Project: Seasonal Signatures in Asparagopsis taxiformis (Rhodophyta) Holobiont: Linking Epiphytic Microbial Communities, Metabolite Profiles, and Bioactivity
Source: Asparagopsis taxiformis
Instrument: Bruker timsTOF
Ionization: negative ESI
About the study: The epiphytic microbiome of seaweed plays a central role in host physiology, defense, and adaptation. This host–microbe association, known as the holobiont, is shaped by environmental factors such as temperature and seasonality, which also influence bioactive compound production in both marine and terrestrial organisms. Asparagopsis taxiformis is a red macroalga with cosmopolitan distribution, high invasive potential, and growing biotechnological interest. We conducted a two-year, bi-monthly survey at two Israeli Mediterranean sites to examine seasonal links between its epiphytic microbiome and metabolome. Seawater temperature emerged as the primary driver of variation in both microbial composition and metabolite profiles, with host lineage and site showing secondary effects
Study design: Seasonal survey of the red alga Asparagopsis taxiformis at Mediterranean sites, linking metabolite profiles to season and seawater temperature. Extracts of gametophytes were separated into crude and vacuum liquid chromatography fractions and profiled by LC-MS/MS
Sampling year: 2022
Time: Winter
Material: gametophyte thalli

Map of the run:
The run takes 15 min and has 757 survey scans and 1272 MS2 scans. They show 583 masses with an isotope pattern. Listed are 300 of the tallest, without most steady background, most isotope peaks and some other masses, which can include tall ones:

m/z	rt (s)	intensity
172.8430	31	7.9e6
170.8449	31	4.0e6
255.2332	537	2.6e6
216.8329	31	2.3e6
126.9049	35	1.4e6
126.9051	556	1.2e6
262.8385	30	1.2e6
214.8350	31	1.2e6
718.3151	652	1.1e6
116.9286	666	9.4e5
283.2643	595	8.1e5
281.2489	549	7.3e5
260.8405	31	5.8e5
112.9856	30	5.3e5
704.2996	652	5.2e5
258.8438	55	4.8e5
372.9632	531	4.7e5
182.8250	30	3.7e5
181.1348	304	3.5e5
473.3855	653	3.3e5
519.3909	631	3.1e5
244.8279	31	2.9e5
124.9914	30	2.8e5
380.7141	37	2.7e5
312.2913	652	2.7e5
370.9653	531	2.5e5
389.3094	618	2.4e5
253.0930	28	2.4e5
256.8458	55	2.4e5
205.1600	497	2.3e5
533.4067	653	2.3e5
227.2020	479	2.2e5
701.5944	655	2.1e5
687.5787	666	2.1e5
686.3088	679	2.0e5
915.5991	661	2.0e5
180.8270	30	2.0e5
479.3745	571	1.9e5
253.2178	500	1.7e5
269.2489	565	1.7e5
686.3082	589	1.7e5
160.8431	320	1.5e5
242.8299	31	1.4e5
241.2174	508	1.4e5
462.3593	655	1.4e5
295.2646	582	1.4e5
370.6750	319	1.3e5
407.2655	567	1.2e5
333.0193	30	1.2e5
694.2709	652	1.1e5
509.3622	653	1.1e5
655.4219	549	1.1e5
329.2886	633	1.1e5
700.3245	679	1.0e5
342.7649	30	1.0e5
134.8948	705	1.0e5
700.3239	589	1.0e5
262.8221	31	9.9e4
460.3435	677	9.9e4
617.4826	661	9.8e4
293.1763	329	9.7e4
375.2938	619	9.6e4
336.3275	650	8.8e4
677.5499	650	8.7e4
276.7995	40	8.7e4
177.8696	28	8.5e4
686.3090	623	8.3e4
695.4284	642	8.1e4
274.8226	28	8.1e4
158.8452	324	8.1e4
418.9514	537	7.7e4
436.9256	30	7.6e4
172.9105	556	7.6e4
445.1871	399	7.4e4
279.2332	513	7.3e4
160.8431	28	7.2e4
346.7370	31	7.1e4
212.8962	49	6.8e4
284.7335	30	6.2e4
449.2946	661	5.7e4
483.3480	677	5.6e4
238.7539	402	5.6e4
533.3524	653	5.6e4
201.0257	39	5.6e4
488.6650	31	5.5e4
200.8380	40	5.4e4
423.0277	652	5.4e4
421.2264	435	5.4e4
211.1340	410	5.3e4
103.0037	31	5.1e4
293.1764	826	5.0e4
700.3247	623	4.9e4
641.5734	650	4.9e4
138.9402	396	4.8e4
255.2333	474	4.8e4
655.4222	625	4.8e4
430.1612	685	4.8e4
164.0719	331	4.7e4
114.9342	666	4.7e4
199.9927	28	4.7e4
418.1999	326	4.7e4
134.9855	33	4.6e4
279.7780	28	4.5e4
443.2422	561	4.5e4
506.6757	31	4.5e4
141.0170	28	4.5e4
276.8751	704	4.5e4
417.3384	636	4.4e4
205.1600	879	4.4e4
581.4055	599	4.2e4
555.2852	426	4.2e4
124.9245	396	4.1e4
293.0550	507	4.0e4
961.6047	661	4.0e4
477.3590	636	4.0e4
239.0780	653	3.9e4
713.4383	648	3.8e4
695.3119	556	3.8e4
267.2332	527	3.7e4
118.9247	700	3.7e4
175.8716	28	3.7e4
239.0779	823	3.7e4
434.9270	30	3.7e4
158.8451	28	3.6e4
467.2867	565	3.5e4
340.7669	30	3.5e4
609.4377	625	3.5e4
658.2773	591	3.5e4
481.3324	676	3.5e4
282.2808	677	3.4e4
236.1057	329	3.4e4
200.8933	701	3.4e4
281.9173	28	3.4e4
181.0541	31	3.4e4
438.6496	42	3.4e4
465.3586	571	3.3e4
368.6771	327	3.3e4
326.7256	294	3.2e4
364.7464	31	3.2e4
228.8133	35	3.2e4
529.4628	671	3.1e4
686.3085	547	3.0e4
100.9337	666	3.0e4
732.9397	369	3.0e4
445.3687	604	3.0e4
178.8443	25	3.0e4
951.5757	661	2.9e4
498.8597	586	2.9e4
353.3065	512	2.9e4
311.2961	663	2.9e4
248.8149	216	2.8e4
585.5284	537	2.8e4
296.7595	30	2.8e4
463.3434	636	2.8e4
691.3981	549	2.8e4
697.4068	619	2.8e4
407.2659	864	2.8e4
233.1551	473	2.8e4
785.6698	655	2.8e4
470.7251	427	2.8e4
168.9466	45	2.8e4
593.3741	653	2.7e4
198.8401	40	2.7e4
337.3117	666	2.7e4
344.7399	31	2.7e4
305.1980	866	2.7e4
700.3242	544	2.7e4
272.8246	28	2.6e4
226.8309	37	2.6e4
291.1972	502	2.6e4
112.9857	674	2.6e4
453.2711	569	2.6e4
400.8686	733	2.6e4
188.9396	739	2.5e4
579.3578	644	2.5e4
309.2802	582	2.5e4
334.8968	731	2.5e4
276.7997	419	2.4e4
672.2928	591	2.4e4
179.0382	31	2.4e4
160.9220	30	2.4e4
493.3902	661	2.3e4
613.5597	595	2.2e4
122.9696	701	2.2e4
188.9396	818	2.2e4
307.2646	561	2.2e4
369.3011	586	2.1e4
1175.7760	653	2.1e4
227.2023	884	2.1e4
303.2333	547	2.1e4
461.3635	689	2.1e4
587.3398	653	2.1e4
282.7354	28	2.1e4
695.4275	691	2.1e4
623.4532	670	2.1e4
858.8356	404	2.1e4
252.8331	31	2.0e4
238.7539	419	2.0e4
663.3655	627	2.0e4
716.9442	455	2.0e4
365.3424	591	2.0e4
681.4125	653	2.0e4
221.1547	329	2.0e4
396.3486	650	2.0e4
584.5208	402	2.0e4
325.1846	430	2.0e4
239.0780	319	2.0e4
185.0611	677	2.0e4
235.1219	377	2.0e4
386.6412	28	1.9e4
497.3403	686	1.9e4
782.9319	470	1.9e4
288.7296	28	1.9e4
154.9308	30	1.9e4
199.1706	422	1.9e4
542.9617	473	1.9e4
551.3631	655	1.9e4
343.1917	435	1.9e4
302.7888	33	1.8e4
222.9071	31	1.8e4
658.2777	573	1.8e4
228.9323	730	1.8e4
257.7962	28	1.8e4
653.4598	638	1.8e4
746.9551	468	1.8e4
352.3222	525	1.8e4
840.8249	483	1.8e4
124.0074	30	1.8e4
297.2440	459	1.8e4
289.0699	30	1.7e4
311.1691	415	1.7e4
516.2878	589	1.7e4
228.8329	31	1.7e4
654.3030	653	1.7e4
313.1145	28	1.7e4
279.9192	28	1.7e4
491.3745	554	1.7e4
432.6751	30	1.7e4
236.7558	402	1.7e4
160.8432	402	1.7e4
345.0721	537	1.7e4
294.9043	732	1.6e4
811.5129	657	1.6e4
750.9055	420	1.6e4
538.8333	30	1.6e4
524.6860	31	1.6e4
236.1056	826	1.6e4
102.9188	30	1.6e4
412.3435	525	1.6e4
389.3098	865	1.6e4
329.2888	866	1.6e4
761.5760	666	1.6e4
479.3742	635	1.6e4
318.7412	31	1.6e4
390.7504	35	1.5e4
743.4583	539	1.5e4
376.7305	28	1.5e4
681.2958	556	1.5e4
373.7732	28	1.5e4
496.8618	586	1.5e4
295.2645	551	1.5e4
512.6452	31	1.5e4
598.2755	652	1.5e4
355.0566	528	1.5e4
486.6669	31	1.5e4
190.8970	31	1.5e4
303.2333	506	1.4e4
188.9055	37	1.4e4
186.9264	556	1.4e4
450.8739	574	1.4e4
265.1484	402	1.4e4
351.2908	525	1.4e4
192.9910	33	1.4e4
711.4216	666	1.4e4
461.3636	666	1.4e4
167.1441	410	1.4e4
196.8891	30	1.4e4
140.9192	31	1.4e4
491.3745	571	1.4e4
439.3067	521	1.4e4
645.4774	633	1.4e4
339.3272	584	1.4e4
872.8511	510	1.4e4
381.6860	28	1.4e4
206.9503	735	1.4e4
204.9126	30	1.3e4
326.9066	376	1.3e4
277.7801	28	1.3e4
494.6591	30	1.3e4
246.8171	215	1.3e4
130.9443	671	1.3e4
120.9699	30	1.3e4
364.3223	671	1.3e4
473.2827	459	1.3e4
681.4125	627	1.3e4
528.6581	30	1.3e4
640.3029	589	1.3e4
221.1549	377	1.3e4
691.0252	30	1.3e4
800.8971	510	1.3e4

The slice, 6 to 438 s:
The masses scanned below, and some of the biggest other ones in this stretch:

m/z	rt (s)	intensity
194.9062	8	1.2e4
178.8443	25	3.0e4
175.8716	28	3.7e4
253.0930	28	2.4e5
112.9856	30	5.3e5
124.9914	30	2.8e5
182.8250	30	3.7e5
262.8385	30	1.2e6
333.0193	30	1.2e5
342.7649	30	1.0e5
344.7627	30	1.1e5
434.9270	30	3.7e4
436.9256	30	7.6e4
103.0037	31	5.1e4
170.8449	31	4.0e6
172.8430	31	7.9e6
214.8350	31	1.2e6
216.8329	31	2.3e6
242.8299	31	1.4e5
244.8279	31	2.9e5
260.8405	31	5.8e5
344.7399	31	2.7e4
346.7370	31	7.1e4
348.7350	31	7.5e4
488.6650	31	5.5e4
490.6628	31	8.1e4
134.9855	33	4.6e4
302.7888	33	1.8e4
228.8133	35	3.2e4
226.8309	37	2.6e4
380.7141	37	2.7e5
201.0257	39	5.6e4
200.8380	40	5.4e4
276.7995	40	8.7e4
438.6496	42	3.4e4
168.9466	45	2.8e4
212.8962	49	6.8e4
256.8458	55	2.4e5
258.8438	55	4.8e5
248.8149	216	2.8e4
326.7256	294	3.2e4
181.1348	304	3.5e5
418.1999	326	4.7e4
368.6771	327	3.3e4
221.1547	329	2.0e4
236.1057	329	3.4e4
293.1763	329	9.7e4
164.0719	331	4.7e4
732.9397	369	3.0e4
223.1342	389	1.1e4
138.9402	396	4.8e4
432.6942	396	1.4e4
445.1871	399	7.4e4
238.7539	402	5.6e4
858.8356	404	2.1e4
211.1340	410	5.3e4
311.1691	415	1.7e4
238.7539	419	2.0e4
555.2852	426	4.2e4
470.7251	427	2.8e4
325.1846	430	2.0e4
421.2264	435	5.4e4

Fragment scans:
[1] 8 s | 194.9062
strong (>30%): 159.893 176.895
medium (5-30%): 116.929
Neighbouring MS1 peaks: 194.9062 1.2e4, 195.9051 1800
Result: Reads as inorganic or metal-containing ion. Estimated probability 0.80.

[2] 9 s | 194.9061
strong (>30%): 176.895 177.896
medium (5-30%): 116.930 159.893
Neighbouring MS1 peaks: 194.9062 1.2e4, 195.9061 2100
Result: Reads as inorganic or metal-containing ion. Estimated probability 0.80.

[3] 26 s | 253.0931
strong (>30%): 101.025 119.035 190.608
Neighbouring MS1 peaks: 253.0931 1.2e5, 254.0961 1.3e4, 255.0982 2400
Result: Ion formula C9H17O8-; adduct and structure open. A better scan would help confirm this. Estimated probability 0.97.
Peak assignments:
  101.025 C4H5O3-
  119.035 C4H7O4-
Candidates for C9H18O8 [M-H]-, with the chance of each:
  0.39 OCC(O)COC1OC(CO)C(O)C(O)C1O
  0.15 2-(alpha-galactosyl)glycerol, OCC(CO)OC1OC(CO)C(O)C(O)C1O
  0.04 1-O-glyceryl beta-galactofuranoside, OCC(O)COC1OC(C(O)CO)C(O)C1O
  0.42 other

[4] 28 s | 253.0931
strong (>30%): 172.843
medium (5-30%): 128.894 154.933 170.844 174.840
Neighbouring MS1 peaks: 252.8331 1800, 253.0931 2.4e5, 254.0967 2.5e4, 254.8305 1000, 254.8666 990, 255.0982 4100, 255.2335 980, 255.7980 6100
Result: Ion formula probably C9H17O8-. Some main peaks are unassigned, so the spectrum may be mixed.

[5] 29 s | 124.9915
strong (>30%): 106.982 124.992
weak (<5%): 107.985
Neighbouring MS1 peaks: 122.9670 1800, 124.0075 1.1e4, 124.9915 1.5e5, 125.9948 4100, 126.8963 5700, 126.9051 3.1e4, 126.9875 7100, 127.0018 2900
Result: Likely formula C2H6O4S ([M-H]-, ion C2H5O4S-). Estimated probability 0.77.
Peak assignments:
  106.982 C2H3O3S- (loss of H2O)
  124.992 C2H5O4S- precursor
Candidates for C2H6O4S [M-H]-, with the chance of each:
  0.21 Isethionic acid, O=S(=O)(O)CCO
  0.05 1-sulfanylethane-1,1,2,2-tetrol, OC(O)C(O)(O)S
  0.74 other

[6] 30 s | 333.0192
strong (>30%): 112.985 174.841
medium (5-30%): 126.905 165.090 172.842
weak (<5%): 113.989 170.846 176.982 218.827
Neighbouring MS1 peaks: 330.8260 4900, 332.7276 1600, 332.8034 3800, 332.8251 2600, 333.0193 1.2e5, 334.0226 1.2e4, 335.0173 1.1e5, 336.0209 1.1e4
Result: Reads as inorganic or metal-containing ion. Estimated probability 0.80.

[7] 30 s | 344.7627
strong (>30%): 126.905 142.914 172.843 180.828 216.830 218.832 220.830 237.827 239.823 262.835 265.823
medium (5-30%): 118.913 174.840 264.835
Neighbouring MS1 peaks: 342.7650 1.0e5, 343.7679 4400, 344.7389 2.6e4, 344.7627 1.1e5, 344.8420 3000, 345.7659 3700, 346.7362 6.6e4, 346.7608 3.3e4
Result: Reads as inorganic or metal-containing ion. Estimated probability 0.80.

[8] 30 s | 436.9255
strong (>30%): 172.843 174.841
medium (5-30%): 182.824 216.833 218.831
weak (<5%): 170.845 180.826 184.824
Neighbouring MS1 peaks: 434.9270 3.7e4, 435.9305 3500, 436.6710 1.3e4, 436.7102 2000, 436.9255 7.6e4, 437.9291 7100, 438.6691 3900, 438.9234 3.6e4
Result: Reads as inorganic or metal-containing ion. A better scan would help confirm this. Estimated probability 0.78.

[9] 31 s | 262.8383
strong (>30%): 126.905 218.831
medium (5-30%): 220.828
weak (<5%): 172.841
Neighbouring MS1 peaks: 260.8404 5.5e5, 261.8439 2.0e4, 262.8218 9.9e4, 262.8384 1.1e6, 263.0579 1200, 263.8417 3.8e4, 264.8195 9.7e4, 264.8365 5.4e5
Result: Reads as inorganic or metal-containing ion. Estimated probability 0.80.

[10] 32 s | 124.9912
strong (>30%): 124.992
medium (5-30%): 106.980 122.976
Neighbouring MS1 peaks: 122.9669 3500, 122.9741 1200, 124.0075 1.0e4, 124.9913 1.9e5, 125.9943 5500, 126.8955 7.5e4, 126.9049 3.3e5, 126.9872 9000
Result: Likely formula C2H6O4S ([M-H]-, ion C2H5O4S-).

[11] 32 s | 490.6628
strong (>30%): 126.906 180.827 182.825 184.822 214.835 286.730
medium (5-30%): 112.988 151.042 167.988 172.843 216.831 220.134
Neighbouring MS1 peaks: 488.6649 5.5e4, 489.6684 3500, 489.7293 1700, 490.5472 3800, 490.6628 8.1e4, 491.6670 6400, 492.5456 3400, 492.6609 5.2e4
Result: Reads as inorganic or metal-containing ion. Estimated probability 0.80.

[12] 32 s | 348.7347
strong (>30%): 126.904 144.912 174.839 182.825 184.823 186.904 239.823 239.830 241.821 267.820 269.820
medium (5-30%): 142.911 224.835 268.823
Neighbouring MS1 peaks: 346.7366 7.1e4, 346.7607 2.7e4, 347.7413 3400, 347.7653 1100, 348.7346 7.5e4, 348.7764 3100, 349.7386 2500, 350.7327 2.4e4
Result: Reads as inorganic or metal-containing ion. Estimated probability 0.80.

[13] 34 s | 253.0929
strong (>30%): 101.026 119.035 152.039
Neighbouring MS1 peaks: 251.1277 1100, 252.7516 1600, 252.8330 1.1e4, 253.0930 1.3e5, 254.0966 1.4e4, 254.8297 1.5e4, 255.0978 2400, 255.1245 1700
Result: Likely formula C9H18O8 ([M-H]-, ion C9H17O8-).

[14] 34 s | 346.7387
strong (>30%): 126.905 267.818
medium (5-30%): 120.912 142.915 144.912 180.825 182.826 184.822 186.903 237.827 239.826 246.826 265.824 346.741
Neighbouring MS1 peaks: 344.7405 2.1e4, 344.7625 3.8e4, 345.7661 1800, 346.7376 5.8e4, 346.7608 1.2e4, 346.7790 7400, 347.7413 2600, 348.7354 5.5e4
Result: Reads as inorganic or metal-containing ion. Estimated probability 0.80.

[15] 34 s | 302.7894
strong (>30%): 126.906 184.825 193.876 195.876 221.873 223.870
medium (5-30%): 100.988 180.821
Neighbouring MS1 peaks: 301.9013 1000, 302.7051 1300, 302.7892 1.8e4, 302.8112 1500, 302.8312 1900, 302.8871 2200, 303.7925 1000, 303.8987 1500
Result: Reads as inorganic or metal-containing ion. A better scan would help confirm this. Estimated probability 0.78.

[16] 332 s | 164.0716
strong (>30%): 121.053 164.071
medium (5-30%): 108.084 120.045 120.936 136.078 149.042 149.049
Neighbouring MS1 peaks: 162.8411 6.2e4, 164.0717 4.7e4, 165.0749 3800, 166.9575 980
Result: Likely formula C9H11NO2 ([M-H]-, ion C9H10NO2-). A better scan would help confirm this. Estimated probability 0.84.
Peak assignments:
  120.045 C7H6NO- (loss of C2H4O)
  121.053 C7H7NO-•
  149.049 C8H7NO2-•
  164.071 C9H10NO2- precursor

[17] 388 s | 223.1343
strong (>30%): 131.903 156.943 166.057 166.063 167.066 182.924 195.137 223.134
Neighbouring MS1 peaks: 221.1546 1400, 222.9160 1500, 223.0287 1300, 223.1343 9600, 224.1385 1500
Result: Likely formula C13H20O3 ([M-H]-, ion C13H19O3-). Some main peaks are unassigned, so the spectrum may be mixed.

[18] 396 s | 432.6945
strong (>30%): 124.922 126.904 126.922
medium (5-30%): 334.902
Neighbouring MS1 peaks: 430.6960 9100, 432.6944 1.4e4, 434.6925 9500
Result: Reads as inorganic or metal-containing ion. A better scan would help confirm this. Estimated probability 0.77.

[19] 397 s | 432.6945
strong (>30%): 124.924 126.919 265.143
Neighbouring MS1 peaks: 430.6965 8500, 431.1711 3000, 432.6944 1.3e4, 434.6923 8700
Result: Reads as inorganic or metal-containing ion. A better scan would help confirm this. Estimated probability 0.77.

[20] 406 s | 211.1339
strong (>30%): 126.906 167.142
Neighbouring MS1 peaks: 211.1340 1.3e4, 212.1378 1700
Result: Ion formula C12H19O3-; adduct and structure open. A better scan would help confirm this. Some main peaks are unassigned, so the spectrum may be mixed.

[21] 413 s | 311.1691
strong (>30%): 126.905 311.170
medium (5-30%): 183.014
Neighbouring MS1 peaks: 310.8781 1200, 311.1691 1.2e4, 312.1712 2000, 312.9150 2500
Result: Ion formula C17H27O3S-; adduct and structure open. A better scan would help confirm this.

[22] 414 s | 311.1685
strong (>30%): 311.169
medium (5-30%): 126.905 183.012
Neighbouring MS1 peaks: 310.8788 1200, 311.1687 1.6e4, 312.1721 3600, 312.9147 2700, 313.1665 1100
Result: Ion formula C17H27O3S-; adduct and structure open. A better scan would help confirm this.

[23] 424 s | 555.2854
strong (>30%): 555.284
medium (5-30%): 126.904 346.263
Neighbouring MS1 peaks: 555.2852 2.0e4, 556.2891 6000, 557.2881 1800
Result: Ion formula C25H47O11S-; adduct and structure open. A better scan would help confirm this.

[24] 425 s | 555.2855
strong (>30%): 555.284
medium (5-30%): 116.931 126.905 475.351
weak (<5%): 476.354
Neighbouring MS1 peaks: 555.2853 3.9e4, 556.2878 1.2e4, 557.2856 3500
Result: Ion formula C25H47O11S-; adduct and structure open. A better scan would help confirm this.

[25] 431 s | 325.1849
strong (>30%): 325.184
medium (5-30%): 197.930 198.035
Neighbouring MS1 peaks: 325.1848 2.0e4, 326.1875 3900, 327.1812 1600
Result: Likely formula C18H30O3S ([M-H]-, ion C18H29O3S-). Estimated probability 0.88. Class: Benzene and substituted derivatives. A better scan would help confirm this.
Peak assignments:
  198.035 C9H10O3S-•
  325.184 C18H29O3S- precursor
Candidates for C18H30O3S [M-H]-, with the chance of each:
  0.35 Dodecylbenzenesulfonic acid, CCCCCCCCCCCCc1ccc(S(=O)(=O)O)cc1
  0.08 4-dodecan-3-ylbenzenesulfonic acid, CCCCCCCCCC(CC)c1ccc(S(=O)(=O)O)cc1
  0.07 2-dodecylbenzenesulfonic acid, CCCCCCCCCCCCc1ccccc1S(=O)(=O)O
  0.03 3-dodecylbenzenesulfonic acid, CCCCCCCCCCCCc1cccc(S(=O)(=O)O)c1
  0.47 other

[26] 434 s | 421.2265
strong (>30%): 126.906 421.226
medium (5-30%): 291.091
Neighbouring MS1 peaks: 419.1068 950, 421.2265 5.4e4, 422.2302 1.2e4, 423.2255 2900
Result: Ion formula probably C20H37O7S-. A better scan would help confirm this.

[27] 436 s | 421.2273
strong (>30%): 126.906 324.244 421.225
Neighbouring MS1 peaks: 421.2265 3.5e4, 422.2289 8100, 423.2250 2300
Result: Ion formula probably C20H37O7S-. A better scan would help confirm this.

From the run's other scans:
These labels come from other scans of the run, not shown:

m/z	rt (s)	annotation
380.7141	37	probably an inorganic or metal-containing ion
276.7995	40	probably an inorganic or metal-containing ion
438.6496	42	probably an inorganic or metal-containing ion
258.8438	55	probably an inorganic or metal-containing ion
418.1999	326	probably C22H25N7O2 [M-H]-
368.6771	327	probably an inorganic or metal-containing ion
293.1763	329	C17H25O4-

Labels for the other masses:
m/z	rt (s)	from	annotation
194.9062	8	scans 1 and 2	probably an inorganic or metal-containing ion
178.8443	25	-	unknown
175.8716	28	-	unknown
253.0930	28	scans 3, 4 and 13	probably C9H18O8 [M-H]-
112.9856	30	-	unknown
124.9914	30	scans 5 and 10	probably C2H6O4S [M-H]-
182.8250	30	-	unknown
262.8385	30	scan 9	probably an inorganic or metal-containing ion
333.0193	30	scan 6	probably an inorganic or metal-containing ion
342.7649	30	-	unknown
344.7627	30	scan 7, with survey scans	probably an isotope peak of 342.7649
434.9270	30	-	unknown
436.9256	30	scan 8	probably an inorganic or metal-containing ion
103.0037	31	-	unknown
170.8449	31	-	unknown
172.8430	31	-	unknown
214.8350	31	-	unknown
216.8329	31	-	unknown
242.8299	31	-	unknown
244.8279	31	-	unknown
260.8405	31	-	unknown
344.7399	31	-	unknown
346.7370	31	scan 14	probably an inorganic or metal-containing ion
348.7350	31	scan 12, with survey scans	probably an isotope peak of 346.7370
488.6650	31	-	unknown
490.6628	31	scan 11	probably an inorganic or metal-containing ion
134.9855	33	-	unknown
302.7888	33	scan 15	probably an inorganic or metal-containing ion
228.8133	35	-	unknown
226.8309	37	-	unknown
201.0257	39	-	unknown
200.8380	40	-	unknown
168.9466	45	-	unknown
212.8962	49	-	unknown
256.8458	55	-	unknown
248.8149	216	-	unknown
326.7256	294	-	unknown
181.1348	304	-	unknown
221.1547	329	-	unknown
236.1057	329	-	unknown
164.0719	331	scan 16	probably C9H11NO2 [M-H]-
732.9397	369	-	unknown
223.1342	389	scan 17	probably C13H20O3 [M-H]- (the spectrum may be mixed)
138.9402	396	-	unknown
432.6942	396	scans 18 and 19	probably an inorganic or metal-containing ion
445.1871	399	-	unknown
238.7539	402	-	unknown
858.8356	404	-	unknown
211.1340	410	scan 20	probably C12H19O3- (the spectrum may be mixed)
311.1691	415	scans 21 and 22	probably C17H27O3S-
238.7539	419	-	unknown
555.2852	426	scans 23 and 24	probably C25H47O11S-
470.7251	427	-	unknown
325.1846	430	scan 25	probably C18H30O3S [M-H]-
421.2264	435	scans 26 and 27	tentatively C20H37O7S-